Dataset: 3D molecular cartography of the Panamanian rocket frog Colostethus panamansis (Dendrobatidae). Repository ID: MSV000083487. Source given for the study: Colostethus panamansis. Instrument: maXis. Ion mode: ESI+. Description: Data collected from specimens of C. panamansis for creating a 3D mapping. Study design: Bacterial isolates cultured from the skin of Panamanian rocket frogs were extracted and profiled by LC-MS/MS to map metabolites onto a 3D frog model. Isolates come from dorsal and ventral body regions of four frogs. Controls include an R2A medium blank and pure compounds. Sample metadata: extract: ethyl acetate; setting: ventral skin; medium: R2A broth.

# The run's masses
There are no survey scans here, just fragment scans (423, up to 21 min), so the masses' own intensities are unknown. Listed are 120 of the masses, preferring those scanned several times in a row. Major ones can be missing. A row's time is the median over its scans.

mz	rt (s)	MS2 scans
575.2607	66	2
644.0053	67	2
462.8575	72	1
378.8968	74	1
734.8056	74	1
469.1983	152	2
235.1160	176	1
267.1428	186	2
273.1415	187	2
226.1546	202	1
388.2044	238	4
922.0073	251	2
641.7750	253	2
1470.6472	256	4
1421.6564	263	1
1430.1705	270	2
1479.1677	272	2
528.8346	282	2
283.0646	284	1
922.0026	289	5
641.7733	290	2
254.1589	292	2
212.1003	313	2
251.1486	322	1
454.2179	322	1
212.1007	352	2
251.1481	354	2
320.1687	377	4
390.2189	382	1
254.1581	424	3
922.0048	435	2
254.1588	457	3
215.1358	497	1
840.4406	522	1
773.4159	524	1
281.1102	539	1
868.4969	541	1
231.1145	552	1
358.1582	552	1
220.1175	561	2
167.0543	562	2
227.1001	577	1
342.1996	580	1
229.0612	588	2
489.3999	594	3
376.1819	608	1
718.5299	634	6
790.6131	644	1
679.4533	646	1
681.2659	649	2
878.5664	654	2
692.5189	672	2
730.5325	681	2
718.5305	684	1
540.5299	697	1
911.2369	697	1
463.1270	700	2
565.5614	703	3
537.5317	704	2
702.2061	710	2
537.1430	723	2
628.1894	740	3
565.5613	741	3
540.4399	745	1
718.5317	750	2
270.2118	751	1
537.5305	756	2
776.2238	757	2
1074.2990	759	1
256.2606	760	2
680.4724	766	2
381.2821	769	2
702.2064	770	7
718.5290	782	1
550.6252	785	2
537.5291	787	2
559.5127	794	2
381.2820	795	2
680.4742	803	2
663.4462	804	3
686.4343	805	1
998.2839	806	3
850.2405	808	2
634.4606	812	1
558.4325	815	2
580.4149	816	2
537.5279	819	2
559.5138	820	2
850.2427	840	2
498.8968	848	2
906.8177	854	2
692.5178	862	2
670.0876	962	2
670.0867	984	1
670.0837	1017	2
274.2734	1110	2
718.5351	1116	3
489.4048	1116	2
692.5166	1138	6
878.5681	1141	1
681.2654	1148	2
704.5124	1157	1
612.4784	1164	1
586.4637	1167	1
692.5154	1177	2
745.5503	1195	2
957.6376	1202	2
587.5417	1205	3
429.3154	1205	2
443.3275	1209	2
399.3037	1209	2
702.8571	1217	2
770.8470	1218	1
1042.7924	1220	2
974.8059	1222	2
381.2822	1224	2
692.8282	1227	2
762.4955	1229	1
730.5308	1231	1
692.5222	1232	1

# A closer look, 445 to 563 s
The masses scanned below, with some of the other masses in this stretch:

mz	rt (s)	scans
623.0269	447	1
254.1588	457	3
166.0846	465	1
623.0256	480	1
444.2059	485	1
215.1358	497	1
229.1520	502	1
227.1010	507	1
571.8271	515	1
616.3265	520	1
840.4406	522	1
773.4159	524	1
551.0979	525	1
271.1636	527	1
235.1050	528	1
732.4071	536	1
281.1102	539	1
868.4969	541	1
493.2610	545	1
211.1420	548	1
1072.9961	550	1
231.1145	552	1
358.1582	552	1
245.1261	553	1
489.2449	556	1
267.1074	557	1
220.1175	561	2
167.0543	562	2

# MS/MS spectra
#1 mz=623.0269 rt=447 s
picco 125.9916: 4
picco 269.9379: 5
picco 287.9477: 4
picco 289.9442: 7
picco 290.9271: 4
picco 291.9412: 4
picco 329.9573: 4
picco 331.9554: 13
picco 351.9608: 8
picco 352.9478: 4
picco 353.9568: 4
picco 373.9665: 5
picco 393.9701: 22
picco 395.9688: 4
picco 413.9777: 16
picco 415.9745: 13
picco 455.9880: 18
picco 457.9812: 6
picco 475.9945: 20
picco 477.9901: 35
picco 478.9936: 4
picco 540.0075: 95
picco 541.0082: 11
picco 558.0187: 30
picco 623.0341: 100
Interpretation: Likely inorganic or metal-containing ion. Estimated probability 0.80.

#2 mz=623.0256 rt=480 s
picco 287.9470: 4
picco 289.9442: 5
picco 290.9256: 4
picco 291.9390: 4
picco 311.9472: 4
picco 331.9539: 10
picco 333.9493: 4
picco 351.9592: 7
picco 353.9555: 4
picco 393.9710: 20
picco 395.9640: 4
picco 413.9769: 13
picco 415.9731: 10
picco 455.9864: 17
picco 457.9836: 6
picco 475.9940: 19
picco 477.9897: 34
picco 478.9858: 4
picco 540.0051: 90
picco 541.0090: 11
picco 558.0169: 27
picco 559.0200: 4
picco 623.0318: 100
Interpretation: Likely inorganic or metal-containing ion. Estimated probability 0.80.

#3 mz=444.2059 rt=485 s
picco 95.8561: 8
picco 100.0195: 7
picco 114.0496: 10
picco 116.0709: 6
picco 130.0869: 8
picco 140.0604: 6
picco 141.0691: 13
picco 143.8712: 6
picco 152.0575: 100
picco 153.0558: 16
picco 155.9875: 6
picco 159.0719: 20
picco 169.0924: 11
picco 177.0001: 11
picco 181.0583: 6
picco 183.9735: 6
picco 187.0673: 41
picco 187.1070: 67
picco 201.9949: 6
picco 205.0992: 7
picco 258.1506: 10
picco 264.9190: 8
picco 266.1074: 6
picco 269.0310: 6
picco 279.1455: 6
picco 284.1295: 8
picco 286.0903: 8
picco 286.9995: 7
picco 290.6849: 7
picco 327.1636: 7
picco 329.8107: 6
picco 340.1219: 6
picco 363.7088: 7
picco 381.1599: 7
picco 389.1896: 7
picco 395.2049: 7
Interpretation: Fragments with one fitting formula: 116.0709 C5H10NO2+. No confident formula. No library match.

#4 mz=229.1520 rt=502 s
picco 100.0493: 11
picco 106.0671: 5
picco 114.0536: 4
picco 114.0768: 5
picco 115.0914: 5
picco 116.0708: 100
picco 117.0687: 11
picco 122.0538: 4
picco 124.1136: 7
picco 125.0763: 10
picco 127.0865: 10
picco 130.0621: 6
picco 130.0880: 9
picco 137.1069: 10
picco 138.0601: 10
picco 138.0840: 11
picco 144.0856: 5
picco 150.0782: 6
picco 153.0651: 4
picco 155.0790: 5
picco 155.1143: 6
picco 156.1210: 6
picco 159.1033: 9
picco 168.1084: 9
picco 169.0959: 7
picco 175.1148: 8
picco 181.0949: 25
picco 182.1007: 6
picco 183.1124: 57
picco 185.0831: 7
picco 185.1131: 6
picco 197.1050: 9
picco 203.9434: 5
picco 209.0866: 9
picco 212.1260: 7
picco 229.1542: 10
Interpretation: Fragments with one fitting formula: 124.1136 C8H14N+. No confident formula. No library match.

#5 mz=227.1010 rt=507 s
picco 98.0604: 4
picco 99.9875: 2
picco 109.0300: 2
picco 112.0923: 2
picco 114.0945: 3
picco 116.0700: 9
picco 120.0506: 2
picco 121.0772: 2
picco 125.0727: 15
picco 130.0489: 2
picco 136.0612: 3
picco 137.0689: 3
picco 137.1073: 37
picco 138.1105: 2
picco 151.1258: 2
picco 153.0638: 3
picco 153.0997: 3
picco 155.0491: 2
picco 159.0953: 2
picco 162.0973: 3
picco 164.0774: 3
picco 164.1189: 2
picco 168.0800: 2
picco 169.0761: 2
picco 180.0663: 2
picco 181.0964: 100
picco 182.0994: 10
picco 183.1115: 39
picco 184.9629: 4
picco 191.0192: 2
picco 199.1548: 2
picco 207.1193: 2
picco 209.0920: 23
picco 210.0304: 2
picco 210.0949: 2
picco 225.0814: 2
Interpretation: Tentative composition C10H15N2O4+. Estimated probability 0.58.
Annotated peaks: 209.0920 = C10H13N2O3+ loss of H2O; 183.1115 = C9H15N2O2+ loss of CO2; 181.0964 = C9H13N2O2+ loss of CH2O2; 137.1073 = C8H13N2+ loss of C2H2O4; 125.0727 = C6H9N2O+; 116.0700 = C5H10NO2+

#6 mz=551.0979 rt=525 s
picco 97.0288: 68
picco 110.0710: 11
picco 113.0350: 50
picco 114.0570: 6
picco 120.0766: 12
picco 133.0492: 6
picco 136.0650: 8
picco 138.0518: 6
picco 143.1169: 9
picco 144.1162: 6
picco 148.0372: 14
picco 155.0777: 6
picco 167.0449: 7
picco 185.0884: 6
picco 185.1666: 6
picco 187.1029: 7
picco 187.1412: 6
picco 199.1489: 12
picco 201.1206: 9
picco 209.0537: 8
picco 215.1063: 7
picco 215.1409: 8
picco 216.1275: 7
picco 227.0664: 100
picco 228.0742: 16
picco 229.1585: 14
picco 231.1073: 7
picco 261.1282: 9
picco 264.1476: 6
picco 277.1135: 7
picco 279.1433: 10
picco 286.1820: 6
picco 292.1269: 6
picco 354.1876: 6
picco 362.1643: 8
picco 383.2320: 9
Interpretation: Tentatively Uridylyl-(3',5')-uridine, O=c1ccn(C2OC(COP(=O)(O)OC3C(CO)OC(n4ccc(=O)[nH]c4=O)C3O)C(O)C2O)c(=O)[nH]1 (C18H23N4O14P, [M+H]+). Estimated probability 0.68.
Annotated peaks: 199.1489 = C15H19+; 143.1169 = C7H15N2O+; 120.0766 = C3H10N3O2+; 110.0710 = C5H8N3+; 97.0288 = C5H5O2+

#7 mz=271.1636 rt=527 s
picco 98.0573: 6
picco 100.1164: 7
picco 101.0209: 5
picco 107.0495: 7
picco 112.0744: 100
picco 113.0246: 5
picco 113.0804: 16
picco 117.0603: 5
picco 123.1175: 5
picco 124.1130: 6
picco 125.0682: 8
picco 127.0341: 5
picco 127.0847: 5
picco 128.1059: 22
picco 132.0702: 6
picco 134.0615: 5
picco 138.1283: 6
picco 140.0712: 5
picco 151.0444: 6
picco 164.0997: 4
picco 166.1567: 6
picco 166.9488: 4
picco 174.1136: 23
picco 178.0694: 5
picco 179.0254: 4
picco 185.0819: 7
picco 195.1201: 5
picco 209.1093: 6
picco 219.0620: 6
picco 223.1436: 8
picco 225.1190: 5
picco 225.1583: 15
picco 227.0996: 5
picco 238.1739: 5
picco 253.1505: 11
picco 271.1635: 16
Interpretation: Tentative composition C13H23N2O4+. Estimated probability 0.55. Likely class: Carboxylic acids and derivatives.
Annotated peaks: 271.1635 = C13H23N2O4+ precursor; 225.1583 = C12H21N2O2+ loss of CH2O2; 223.1436 = C12H19N2O2+ loss of CH4O2; 185.0819 = C9H13O4+ loss of C4H10N2; 174.1136 = C8H16NO3+ loss of C5H7NO; 140.0712 = C7H10NO2+; 138.1283 = C9H16N+; 134.0615 = C8H8NO+; 128.1059 = C7H14NO+; 124.1130 = C8H14N+; 123.1175 = C9H15+; 113.0246 = C5H5O3+; 112.0744 = C6H10NO+; 107.0495 = C7H7O+

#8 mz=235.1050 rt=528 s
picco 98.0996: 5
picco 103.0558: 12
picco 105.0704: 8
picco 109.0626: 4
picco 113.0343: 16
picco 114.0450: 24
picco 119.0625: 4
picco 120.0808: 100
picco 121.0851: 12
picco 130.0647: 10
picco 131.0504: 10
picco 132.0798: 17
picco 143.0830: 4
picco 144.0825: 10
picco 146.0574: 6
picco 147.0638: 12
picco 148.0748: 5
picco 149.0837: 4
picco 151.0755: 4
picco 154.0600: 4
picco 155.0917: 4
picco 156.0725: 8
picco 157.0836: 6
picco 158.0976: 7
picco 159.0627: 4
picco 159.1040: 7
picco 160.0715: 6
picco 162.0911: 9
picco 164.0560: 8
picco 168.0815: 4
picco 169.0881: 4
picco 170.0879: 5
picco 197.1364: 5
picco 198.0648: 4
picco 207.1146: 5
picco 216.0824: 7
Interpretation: Tentative composition C12H15N2O3+. A better scan would help confirm this. Estimated probability 0.60.
Annotated peaks: 207.1146 = C11H15N2O2+ loss of CO; 162.0911 = C10H12NO+ loss of C2H3NO2; 158.0976 = C11H12N+ loss of CH3NO3; 148.0748 = C9H10NO+ loss of C3H5NO2; 144.0825 = C10H10N+ loss of C2H5NO3; 132.0798 = C9H10N+; 131.0504 = C9H7O+; 130.0647 = C9H8N+; 120.0808 = C8H10N+; 113.0343 = C4H5N2O2+; 105.0704 = C8H9+; 103.0558 = C8H7+

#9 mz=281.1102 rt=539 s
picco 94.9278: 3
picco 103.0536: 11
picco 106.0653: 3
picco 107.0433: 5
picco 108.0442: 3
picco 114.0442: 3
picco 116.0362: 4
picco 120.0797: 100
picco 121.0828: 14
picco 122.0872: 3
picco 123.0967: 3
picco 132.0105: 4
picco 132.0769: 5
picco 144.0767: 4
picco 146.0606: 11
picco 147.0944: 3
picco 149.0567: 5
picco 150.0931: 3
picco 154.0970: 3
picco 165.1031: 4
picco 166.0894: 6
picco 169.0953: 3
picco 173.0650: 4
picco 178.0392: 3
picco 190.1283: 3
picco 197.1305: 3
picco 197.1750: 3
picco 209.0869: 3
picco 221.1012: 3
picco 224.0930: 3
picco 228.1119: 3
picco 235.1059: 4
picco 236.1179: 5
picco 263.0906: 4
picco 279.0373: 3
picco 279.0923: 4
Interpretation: Candidate ion formulas, none certain: C8H17N4O7+ 0.11. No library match.

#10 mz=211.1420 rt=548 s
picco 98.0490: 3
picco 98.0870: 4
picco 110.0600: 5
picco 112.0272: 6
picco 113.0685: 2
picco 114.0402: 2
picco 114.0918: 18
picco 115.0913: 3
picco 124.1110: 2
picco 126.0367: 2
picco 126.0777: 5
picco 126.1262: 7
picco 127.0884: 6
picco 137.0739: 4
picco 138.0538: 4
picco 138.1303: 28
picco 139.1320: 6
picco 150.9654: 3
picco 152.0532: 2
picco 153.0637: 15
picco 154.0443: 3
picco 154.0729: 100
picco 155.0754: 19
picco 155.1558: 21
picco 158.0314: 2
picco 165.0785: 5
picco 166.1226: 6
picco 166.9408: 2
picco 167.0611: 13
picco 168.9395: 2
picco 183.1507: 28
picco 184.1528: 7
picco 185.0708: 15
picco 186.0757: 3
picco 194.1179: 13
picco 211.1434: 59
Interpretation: [M+H]+ of C11H18N2O2; a weak lead is Cyclo(proline-leucine), CC(C)CC1NC(=O)C2CCCN2C1=O or something close to it. Estimated probability 0.65.
Annotated peaks: 211.1434 = C11H19N2O2+ precursor; 194.1179 = C11H16NO2+ loss of NH3; 183.1507 = C10H19N2O+ loss of CO; 166.1226 = C10H16NO+ loss of CH3NO; 155.1558 = C9H19N2+ loss of C2O2; 127.0884 = C6H11N2O+ loss of C5H8O; 126.1262 = C8H16N+ loss of C3H3NO2; 114.0918 = C6H12NO+ loss of C5H7NO; 110.0600 = C6H8NO+
Chance of each structure for C11H18N2O2 [M+H]+: Cyclo(proline-leucine), CC(C)CC1NC(=O)C2CCCN2C1=O (0.31); other (0.69)

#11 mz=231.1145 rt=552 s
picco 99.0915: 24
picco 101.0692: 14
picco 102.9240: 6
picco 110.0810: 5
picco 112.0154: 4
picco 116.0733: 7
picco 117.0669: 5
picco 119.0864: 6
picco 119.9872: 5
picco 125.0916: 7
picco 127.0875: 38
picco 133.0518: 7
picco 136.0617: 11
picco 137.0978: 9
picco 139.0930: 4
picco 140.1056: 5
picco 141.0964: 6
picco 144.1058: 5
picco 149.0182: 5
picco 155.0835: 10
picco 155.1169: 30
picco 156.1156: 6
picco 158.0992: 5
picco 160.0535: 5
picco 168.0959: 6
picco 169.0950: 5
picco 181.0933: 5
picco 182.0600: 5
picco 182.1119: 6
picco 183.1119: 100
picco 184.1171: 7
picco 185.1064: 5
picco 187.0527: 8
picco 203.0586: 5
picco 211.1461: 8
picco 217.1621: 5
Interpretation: Tentative composition C10H19N2O2S+. This spectrum alone may not be enough to confirm it. Estimated probability 0.65.
Annotated peaks: 187.0527 = C7H11N2O2S+ loss of C3H8; 183.1119 = C9H15N2O2+ loss of CH4S; 158.0992 = C8H16NS+ loss of C2H3NO2; 155.1169 = C8H15N2O+ loss of C2H4OS; 140.1056 = C8H14NO+ loss of C2H5NOS; 137.0978 = C9H13O+ loss of CH6N2OS; 127.0875 = C6H11N2O+; 119.0864 = C9H11+; 117.0669 = C4H9N2O2+; 101.0692 = C4H9N2O+; 99.0915 = C5H11N2+
Chance of each structure for C10H18N2O2S [M+H]+: 3-(2-methylsulfanylethyl)-6-propan-2-ylpiperazine-2,5-dione, CSCCC1NC(=O)C(C(C)C)NC1=O (0.45); other (0.55)

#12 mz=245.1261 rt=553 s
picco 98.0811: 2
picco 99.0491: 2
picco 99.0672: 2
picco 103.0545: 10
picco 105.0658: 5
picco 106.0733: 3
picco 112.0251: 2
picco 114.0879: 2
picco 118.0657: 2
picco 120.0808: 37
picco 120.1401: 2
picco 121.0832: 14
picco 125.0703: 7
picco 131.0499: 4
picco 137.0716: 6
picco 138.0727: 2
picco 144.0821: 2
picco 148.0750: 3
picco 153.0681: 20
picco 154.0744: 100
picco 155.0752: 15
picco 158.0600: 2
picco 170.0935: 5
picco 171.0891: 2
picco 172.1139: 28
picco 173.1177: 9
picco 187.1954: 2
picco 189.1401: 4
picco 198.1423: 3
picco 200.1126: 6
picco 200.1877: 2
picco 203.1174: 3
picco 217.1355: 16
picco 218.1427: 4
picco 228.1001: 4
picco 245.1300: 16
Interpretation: Composition C14H17N2O2+; not identified further. Estimated probability 1.00.
Annotated peaks: 245.1300 = C14H17N2O2+ precursor; 217.1355 = C13H17N2O+ loss of CO; 189.1401 = C12H17N2+ loss of C2O2; 172.1139 = C12H14N+ loss of C2H3NO2; 153.0681 = C12H9+ loss of C2H8N2O2; 137.0716 = C7H9N2O+; 131.0499 = C9H7O+; 125.0703 = C6H9N2O+; 120.0808 = C8H10N+; 105.0658 = C3H9N2O2+; 103.0545 = C8H7+

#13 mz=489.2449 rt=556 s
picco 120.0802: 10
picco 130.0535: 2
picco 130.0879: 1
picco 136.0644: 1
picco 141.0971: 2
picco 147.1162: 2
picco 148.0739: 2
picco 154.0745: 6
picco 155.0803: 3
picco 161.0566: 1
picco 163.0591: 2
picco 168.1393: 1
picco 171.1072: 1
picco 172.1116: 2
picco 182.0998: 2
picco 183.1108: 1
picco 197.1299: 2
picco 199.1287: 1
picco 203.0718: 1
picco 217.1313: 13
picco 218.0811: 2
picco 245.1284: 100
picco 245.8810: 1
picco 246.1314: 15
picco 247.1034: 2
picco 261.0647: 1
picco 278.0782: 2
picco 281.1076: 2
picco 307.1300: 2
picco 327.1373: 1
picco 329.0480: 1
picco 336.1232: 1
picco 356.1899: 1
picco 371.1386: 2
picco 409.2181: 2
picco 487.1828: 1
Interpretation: Composition C28H33N4O4+; not identified further. Estimated probability 0.98.
Annotated peaks: 245.1284 = C14H17N2O2+; 120.0802 = C8H10N+

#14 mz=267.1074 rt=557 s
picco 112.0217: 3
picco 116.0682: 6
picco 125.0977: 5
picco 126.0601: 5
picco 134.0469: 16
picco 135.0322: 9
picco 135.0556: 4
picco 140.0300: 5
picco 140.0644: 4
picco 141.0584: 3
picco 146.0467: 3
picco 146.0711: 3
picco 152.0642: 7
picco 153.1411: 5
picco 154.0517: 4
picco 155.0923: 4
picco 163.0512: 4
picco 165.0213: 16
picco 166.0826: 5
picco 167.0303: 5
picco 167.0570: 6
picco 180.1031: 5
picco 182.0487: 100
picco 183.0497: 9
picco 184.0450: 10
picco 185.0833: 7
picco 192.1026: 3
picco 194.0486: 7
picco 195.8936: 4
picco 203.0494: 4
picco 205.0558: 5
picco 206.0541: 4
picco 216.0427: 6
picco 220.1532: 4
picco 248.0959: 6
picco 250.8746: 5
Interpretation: Tentative composition C14H16N2NaO2+. This ion alone may not settle the call.

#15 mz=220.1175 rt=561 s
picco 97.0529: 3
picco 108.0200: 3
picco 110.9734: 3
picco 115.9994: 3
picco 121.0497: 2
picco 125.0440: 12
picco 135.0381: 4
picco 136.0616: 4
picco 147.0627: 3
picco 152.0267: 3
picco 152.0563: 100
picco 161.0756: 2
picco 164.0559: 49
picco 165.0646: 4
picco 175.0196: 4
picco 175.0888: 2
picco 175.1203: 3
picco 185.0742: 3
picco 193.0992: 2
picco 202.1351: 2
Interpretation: Likely formula C10H13N5O ([M+H]+, ion C10H14N5O+). Estimated probability 0.82.
Annotated peaks: 164.0559 = C6H6N5O+ loss of C4H8; 152.0563 = C5H6N5O+ loss of C5H8; 125.0440 = C4H5N4O+ loss of C6H9N

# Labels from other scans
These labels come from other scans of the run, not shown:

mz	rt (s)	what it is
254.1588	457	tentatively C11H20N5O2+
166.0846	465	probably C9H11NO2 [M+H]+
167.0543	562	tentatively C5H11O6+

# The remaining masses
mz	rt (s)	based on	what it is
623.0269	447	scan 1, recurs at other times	probably an inorganic or metal-containing ion (perhaps background, or a peak's tail)
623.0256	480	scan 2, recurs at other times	probably an inorganic or metal-containing ion (perhaps background, or a peak's tail)
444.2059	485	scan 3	unassigned
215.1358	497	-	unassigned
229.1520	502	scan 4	unassigned
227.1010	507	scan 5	tentatively C10H15N2O4+
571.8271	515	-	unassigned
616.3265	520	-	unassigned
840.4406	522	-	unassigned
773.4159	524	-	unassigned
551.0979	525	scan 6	tentatively Uridylyl-(3',5')-uridine, C18H23N4O14P [M+H]+
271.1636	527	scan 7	tentatively C13H23N2O4+
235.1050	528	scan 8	tentatively C12H15N2O3+
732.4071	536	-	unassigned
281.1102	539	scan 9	unassigned
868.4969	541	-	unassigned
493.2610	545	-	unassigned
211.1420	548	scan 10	tentatively Cyclo(proline-leucine) or an isomer, C11H18N2O2 [M+H]+
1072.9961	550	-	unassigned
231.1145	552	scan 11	tentatively C10H19N2O2S+
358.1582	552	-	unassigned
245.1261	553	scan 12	C14H17N2O2+
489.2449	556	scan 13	C28H33N4O4+
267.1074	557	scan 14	tentatively C14H16N2NaO2+
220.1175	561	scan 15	probably C10H13N5O [M+H]+